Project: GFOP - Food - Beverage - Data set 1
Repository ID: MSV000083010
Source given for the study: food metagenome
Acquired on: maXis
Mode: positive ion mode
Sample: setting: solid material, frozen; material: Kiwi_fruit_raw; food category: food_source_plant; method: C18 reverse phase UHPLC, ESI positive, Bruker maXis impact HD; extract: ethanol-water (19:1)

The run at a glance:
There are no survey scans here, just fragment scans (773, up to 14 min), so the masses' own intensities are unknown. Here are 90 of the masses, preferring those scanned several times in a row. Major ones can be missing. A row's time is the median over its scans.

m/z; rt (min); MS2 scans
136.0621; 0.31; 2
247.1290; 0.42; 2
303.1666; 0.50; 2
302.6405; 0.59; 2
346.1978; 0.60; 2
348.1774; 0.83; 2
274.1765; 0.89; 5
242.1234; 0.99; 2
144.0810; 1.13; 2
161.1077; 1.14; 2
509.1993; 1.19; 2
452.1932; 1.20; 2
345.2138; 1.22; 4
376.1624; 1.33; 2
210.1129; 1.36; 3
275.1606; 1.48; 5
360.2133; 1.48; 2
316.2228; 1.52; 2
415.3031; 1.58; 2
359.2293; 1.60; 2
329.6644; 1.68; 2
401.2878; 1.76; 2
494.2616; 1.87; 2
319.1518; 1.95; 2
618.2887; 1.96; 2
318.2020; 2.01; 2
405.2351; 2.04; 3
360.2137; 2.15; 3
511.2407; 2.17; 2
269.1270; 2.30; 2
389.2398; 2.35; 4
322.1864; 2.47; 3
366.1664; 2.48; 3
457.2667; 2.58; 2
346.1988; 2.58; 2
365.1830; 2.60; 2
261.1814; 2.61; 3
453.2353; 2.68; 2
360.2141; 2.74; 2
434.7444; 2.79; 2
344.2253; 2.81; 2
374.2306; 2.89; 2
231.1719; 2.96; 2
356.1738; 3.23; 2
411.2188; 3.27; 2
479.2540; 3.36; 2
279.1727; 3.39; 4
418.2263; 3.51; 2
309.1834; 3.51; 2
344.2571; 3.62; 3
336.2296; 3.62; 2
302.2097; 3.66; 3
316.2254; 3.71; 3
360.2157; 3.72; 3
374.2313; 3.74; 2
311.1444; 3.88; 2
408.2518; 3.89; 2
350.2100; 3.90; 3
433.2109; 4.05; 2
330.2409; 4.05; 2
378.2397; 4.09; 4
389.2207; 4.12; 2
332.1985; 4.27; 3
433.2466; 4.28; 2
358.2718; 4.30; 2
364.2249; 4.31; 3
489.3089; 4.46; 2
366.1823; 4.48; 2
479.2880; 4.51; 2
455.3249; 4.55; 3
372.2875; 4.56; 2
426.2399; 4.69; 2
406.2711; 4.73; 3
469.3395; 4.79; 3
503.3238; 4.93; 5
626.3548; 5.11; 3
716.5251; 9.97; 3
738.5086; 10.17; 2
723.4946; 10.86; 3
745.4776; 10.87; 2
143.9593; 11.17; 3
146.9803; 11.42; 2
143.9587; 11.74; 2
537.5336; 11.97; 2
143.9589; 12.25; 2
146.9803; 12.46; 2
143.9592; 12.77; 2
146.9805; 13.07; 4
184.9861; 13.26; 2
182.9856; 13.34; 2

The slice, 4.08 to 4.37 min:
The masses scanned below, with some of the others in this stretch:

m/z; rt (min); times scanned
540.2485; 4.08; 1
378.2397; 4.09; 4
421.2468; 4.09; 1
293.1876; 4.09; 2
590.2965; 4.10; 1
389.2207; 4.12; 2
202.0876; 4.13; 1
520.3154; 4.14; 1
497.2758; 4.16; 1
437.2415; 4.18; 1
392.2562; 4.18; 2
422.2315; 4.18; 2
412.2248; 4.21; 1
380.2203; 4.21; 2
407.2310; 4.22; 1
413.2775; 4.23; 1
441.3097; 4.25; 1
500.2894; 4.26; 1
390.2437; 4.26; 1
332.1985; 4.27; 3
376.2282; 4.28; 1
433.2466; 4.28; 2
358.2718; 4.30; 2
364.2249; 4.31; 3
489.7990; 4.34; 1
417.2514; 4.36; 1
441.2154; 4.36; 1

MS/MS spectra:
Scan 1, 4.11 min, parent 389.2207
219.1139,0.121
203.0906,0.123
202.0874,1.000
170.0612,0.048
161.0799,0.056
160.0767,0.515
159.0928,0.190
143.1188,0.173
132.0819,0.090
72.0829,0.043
Small ions: 143.1188 C7H15N2O+, 132.0819 C9H10N+.

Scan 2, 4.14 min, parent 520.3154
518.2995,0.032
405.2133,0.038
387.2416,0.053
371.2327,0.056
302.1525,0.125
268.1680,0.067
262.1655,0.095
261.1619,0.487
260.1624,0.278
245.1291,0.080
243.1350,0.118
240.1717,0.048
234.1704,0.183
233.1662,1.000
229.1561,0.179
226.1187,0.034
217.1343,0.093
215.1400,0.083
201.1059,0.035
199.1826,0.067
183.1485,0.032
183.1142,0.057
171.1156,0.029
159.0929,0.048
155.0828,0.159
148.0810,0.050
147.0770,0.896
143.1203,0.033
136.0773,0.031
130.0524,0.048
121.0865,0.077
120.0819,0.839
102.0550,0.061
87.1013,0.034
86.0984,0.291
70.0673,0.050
Best ion formula, uncertain: C26H42N5O6+.
Fragment ions: m/z 102.0550 C4H8NO2+; m/z 147.0770 C5H11N2O3+; m/z 155.0828 C7H11N2O2+; m/z 159.0929 C10H11N2+; m/z 183.1142 C9H15N2O2+; m/z 215.1400 C10H19N2O3+; m/z 217.1343 C13H17N2O+; m/z 229.1561 C11H21N2O3+; m/z 233.1662 C14H21N2O+; m/z 240.1717 C12H22N3O2+; m/z 243.1350 C11H19N2O4+; m/z 245.1291 C14H17N2O2+; m/z 260.1624 C11H22N3O4+; m/z 261.1619 C15H21N2O2+; m/z 387.2416 C21H31N4O3+

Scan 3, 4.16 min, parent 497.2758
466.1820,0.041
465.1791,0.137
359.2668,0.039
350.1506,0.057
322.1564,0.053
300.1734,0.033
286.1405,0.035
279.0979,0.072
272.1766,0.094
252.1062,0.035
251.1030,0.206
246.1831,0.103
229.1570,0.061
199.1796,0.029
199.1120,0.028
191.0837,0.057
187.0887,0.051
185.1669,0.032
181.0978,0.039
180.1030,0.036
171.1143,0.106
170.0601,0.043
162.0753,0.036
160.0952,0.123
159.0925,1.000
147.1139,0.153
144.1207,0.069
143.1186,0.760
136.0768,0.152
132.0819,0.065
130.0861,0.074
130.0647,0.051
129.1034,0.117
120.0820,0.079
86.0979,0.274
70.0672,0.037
Small ions: 159.0925 C10H11N2+, 132.0819 C9H10N+. Often a marker: 159.0925 (tryptophan immonium); isomers are possible.

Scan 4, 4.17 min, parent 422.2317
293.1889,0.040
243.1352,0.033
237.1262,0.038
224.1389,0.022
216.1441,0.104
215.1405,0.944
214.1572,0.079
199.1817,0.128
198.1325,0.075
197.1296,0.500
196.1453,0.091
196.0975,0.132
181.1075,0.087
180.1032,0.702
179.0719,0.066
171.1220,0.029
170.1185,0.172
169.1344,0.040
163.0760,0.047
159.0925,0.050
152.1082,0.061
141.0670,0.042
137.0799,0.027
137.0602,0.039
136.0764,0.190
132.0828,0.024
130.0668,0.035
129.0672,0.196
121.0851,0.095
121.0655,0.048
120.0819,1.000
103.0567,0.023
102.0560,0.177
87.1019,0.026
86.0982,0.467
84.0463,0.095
Ion C21H32N3O6+, likely [M+H]+ of C21H31N3O6; structure open. Class: Polypeptides.
Fragment ions: m/z 102.0560 C4H8NO2+; m/z 121.0655 C8H9O+; m/z 129.0672 C5H9N2O2+; m/z 141.0670 C6H9N2O2+; m/z 152.1082 C9H14NO+; m/z 159.0925 C10H11N2+; m/z 163.0760 C10H11O2+; m/z 170.1185 C9H16NO2+; m/z 179.0719 C10H11O3+; m/z 180.1032 C10H14NO2+; m/z 196.0975 C10H14NO3+; m/z 196.1453 C10H18N3O+; m/z 197.1296 C10H17N2O2+; m/z 199.1817 C11H23N2O+; m/z 215.1405 C10H19N2O3+

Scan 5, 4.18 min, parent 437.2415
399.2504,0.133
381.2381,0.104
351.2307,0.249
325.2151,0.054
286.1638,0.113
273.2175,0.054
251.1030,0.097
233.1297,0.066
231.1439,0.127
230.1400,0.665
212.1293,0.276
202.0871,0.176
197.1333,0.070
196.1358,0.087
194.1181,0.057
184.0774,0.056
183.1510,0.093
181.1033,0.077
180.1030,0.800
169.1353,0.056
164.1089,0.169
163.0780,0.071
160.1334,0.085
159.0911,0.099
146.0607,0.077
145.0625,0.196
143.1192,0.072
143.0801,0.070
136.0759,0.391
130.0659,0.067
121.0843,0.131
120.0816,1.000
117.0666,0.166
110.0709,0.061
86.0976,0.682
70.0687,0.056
Small ions: 143.1192 C7H15N2O+, 130.0659 C9H8N+, 110.0709 C5H8N3+, 86.0976 C5H12N+. Often a marker: 86.0976 (leucine or isoleucine immonium); isomers are possible.

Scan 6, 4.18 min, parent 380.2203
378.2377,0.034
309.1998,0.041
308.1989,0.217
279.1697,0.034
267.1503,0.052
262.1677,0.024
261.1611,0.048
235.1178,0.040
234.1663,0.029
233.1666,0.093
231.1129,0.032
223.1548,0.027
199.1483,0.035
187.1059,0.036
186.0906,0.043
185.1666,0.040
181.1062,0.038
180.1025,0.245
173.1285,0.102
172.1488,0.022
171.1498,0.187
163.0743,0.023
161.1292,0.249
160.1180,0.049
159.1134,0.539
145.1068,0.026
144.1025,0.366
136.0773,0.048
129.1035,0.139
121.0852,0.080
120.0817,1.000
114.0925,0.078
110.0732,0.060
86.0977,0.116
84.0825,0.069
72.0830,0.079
Ion C19H30N3O5+, likely [M+H]+ of C19H29N3O5; structure open. A better scan would help confirm this.
Possible structures for C19H29N3O5 [M+H]+ (probability): COC(=O)C(CC(C)C)NC(=O)C(Cc1ccccc1)NC(=O)C(N)CO (in silico) (11%); CCC(C)C(NC(=O)C(Cc1ccccc1)NC(=O)C(N)CO)C(=O)OC (in silico) (7%); something else (82%)
Fragment ions: m/z 86.0977 C5H12N+; m/z 114.0925 C6H12NO+; m/z 144.1025 C7H14NO2+; m/z 159.1134 C7H15N2O2+; m/z 161.1292 C7H17N2O2+; m/z 171.1498 C9H19N2O+; m/z 173.1285 C8H17N2O2+; m/z 180.1025 C10H14NO2+; m/z 185.1666 C10H21N2O+; m/z 233.1666 C14H21N2O+; m/z 261.1611 C15H21N2O2+; m/z 267.1503 C17H19N2O+; m/z 308.1989 C16H26N3O3+ (C3H4O2 lost)

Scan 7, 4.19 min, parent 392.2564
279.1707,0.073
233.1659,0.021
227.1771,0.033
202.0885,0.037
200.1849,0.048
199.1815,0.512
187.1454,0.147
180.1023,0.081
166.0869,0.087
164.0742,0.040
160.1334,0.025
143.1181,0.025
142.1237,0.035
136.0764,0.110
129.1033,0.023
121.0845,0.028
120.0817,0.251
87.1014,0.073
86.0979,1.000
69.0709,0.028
Ion formula C21H34N3O4+; adduct and structure open. Class: Polypeptides.
Fragment ions: m/z 166.0869 C9H12NO2+; m/z 180.1023 C10H14NO2+; m/z 187.1454 C9H19N2O2+; m/z 199.1815 C11H23N2O+; m/z 279.1707 C15H23N2O3+

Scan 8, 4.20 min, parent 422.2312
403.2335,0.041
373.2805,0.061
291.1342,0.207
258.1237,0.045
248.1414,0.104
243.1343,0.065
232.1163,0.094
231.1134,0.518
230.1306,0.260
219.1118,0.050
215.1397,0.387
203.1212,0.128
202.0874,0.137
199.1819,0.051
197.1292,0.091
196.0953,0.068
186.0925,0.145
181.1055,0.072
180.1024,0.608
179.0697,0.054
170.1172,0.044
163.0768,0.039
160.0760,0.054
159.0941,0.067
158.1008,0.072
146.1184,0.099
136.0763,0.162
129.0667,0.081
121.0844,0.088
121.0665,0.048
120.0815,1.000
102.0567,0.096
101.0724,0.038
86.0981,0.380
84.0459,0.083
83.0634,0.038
Ion C21H32N3O6+, likely [M+H]+ of C21H31N3O6; structure open. A better scan would help confirm this.
Fragment ions: m/z 129.0667 C5H9N2O2+; m/z 146.1184 C7H16NO2+; m/z 160.0760 C10H10NO+; m/z 170.1172 C9H16NO2+; m/z 180.1024 C10H14NO2+; m/z 186.0925 C12H12NO+; m/z 197.1292 C10H17N2O2+; m/z 199.1819 C11H23N2O+; m/z 202.0874 C12H12NO2+; m/z 215.1397 C10H19N2O3+; m/z 230.1306 C13H16N3O+; m/z 231.1134 C13H15N2O2+; m/z 243.1343 C11H19N2O4+; m/z 258.1237 C14H16N3O2+; m/z 291.1342 C15H19N2O4+

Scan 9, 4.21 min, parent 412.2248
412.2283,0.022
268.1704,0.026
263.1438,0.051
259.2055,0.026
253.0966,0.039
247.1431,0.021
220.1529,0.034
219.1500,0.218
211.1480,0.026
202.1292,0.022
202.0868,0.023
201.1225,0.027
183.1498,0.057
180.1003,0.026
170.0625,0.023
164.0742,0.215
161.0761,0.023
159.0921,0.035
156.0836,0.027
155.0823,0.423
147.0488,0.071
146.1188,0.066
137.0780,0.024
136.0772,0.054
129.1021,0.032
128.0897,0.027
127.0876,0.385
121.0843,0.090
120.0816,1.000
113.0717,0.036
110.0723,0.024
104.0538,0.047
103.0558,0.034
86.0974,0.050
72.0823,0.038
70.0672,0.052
Best ion formula, uncertain: C23H30N3O4+.
Possible structures for C23H29N3O4 [M+H]+ (probability): Phe-Val-Phe, CC(C)C(NC(=O)C(N)Cc1ccccc1)C(=O)NC(Cc1ccccc1)C(=O)O (31%); Phe-Phe-Val, CC(C)C(NC(=O)C(Cc1ccccc1)NC(=O)C(N)Cc1ccccc1)C(=O)O (10%); something else (59%)
Fragment ions: m/z 86.0974 C5H12N+; m/z 127.0876 C6H11N2O+; m/z 146.1188 C7H16NO2+; m/z 155.0823 C7H11N2O2+; m/z 183.1498 C10H19N2O+; m/z 219.1500 C13H19N2O+; m/z 263.1438 C19H19O+; m/z 412.2283 C23H30N3O4+ (precursor)

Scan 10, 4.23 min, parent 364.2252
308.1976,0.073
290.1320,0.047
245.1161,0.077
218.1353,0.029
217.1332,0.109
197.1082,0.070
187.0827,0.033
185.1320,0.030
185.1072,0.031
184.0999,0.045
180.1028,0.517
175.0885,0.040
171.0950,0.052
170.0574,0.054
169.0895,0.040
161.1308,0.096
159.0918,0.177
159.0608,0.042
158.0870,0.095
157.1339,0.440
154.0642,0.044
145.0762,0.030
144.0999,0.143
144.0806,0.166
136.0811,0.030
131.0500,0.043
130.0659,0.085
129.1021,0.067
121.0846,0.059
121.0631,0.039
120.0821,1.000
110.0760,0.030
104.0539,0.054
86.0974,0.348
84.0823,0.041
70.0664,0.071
Best ion formula, uncertain: C19H30N3O4+.
Possible structures for C19H29N3O4 [M+H]+ (probability): COC(=O)C(Cc1ccccc1)NC(=O)C(CC(C)C)NC(=O)C(C)N (in silico) (5%); CCCCC(NC(=O)C(C)N)C(=O)NC(Cc1ccccc1)C(=O)OC (5%); something else (90%)
Fragment ions: m/z 70.0664 C4H8N+; m/z 86.0974 C5H12N+; m/z 130.0659 C9H8N+; m/z 131.0500 C9H7O+; m/z 144.0806 C10H10N+; m/z 157.1339 C8H17N2O+; m/z 159.0918 C10H11N2+; m/z 170.0574 C6H8N3O3+; m/z 180.1028 C10H14NO2+; m/z 197.1082 C13H13N2+; m/z 217.1332 C13H17N2O+; m/z 308.1976 C16H26N3O3+ (C3H4O lost)

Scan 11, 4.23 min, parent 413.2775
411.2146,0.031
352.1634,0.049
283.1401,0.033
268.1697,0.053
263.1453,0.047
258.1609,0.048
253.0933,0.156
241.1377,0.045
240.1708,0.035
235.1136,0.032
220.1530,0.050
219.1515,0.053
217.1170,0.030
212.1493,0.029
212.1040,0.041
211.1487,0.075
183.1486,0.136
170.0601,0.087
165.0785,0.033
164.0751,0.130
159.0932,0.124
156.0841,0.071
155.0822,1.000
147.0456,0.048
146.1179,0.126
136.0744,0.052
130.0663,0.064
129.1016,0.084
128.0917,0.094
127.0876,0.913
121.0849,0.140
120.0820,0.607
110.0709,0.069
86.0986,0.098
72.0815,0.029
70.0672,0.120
Small ions: 130.0663 C9H8N+, 127.0876 C6H11N2O+, 110.0709 C5H8N3+.

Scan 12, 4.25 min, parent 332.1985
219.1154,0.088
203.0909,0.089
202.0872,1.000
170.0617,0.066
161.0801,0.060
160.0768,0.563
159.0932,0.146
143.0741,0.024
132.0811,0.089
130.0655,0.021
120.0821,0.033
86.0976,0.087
[M+H]+ of C18H25N3O3; a weak lead is COC(=O)C(Cc1c[nH]c2ccccc12)NC(=O)C(N)CC(C)C or something close to it. Class: Carboxylic acids and derivatives.
Fragment ions: m/z 86.0976 C5H12N+; m/z 132.0811 C9H10N+; m/z 159.0932 C10H11N2+; m/z 160.0768 C10H10NO+; m/z 170.0617 C11H8NO+; m/z 202.0872 C12H12NO2+

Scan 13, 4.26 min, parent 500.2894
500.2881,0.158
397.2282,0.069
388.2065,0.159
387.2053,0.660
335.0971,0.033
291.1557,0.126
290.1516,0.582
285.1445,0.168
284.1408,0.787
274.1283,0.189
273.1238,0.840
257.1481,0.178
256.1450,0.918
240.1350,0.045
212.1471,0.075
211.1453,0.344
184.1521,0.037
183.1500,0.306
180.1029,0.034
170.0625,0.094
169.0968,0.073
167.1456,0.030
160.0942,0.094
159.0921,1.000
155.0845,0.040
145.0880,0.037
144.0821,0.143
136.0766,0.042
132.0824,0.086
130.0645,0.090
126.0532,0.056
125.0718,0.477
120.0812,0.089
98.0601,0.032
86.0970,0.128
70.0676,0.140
Small ions: 159.0921 C10H11N2+, 144.0821 C10H10N+, 125.0718 C6H9N2O+, 86.0970 C5H12N+. Often a marker: 159.0921 (tryptophan immonium); isomers are possible.

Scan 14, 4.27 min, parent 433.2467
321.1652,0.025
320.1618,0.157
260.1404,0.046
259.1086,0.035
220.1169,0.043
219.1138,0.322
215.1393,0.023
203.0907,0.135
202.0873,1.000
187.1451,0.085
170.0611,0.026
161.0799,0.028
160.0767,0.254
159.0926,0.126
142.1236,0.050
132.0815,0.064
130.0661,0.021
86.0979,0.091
Small ions: 142.1236 C8H16NO+, 132.0815 C9H10N+.

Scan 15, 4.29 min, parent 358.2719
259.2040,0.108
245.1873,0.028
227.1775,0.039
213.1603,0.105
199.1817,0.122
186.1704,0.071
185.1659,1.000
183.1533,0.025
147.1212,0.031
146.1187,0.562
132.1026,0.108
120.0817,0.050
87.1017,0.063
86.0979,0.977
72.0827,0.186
Ion C18H36N3O4+, likely [M+H]+ of C18H35N3O4; structure open. Class: Polypeptides.
Fragment ions: m/z 132.1026 C6H14NO2+; m/z 146.1187 C7H16NO2+; m/z 185.1659 C10H21N2O+; m/z 199.1817 C11H23N2O+; m/z 213.1603 C11H21N2O2+; m/z 259.2040 C13H27N2O3+ (C5H9NO lost)

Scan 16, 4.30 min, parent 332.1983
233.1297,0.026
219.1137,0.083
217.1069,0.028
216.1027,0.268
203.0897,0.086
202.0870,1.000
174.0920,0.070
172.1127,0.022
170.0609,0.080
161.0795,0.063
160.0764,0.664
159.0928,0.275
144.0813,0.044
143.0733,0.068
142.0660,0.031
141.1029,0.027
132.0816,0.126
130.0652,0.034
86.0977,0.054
[M+H]+ of C18H25N3O3; a weak lead is COC(=O)C(Cc1c[nH]c2ccccc12)NC(=O)C(N)CC(C)C or something close to it. Class: Carboxylic acids and derivatives.
Fragment ions: m/z 86.0977 C5H12N+; m/z 132.0816 C9H10N+; m/z 144.0813 C10H10N+; m/z 159.0928 C10H11N2+; m/z 160.0764 C10H10NO+; m/z 170.0609 C11H8NO+; m/z 174.0920 C11H12NO+; m/z 202.0870 C12H12NO2+; m/z 216.1027 C13H14NO2+; m/z 219.1137 C12H15N2O2+

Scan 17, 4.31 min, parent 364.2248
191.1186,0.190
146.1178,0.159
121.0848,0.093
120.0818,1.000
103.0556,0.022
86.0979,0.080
Ion C19H30N3O4+, likely [M+H]+ of C19H29N3O4; structure open.
Fragment ions: m/z 146.1178 C7H16NO2+; m/z 191.1186 C11H15N2O+

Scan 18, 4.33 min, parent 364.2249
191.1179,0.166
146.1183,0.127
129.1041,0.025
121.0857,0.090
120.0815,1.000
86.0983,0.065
Ion C19H30N3O4+, likely [M+H]+ of C19H29N3O4; structure open.
Fragment ions: m/z 146.1183 C7H16NO2+; m/z 191.1179 C11H15N2O+

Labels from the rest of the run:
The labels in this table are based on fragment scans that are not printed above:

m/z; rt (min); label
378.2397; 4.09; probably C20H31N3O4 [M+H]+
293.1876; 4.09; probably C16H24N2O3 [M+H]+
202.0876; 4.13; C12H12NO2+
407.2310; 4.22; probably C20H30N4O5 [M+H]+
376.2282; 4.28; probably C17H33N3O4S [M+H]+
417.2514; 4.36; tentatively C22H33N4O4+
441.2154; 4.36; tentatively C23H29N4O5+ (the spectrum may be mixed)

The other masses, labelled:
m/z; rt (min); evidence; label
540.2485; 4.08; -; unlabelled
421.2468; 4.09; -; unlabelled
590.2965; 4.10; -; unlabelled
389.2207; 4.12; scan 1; unlabelled
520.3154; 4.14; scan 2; tentatively C26H42N5O6+
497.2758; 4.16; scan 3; unlabelled
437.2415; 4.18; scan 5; unlabelled
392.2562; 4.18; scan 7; C21H34N3O4+
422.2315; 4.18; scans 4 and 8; probably C21H31N3O6 [M+H]+
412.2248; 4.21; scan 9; tentatively C23H30N3O4+
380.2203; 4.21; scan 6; probably C19H29N3O5 [M+H]+
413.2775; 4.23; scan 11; unlabelled
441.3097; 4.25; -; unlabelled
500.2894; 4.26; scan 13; unlabelled
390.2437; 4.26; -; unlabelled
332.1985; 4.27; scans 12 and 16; tentatively COC(=O)C(Cc1c[nH]c2ccccc12)NC(=O)C(N)CC(C)C or an isomer, C18H25N3O3 [M+H]+
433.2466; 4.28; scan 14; unlabelled
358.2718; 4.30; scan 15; probably C18H35N3O4 [M+H]+
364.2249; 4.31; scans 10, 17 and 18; probably C19H29N3O4 [M+H]+
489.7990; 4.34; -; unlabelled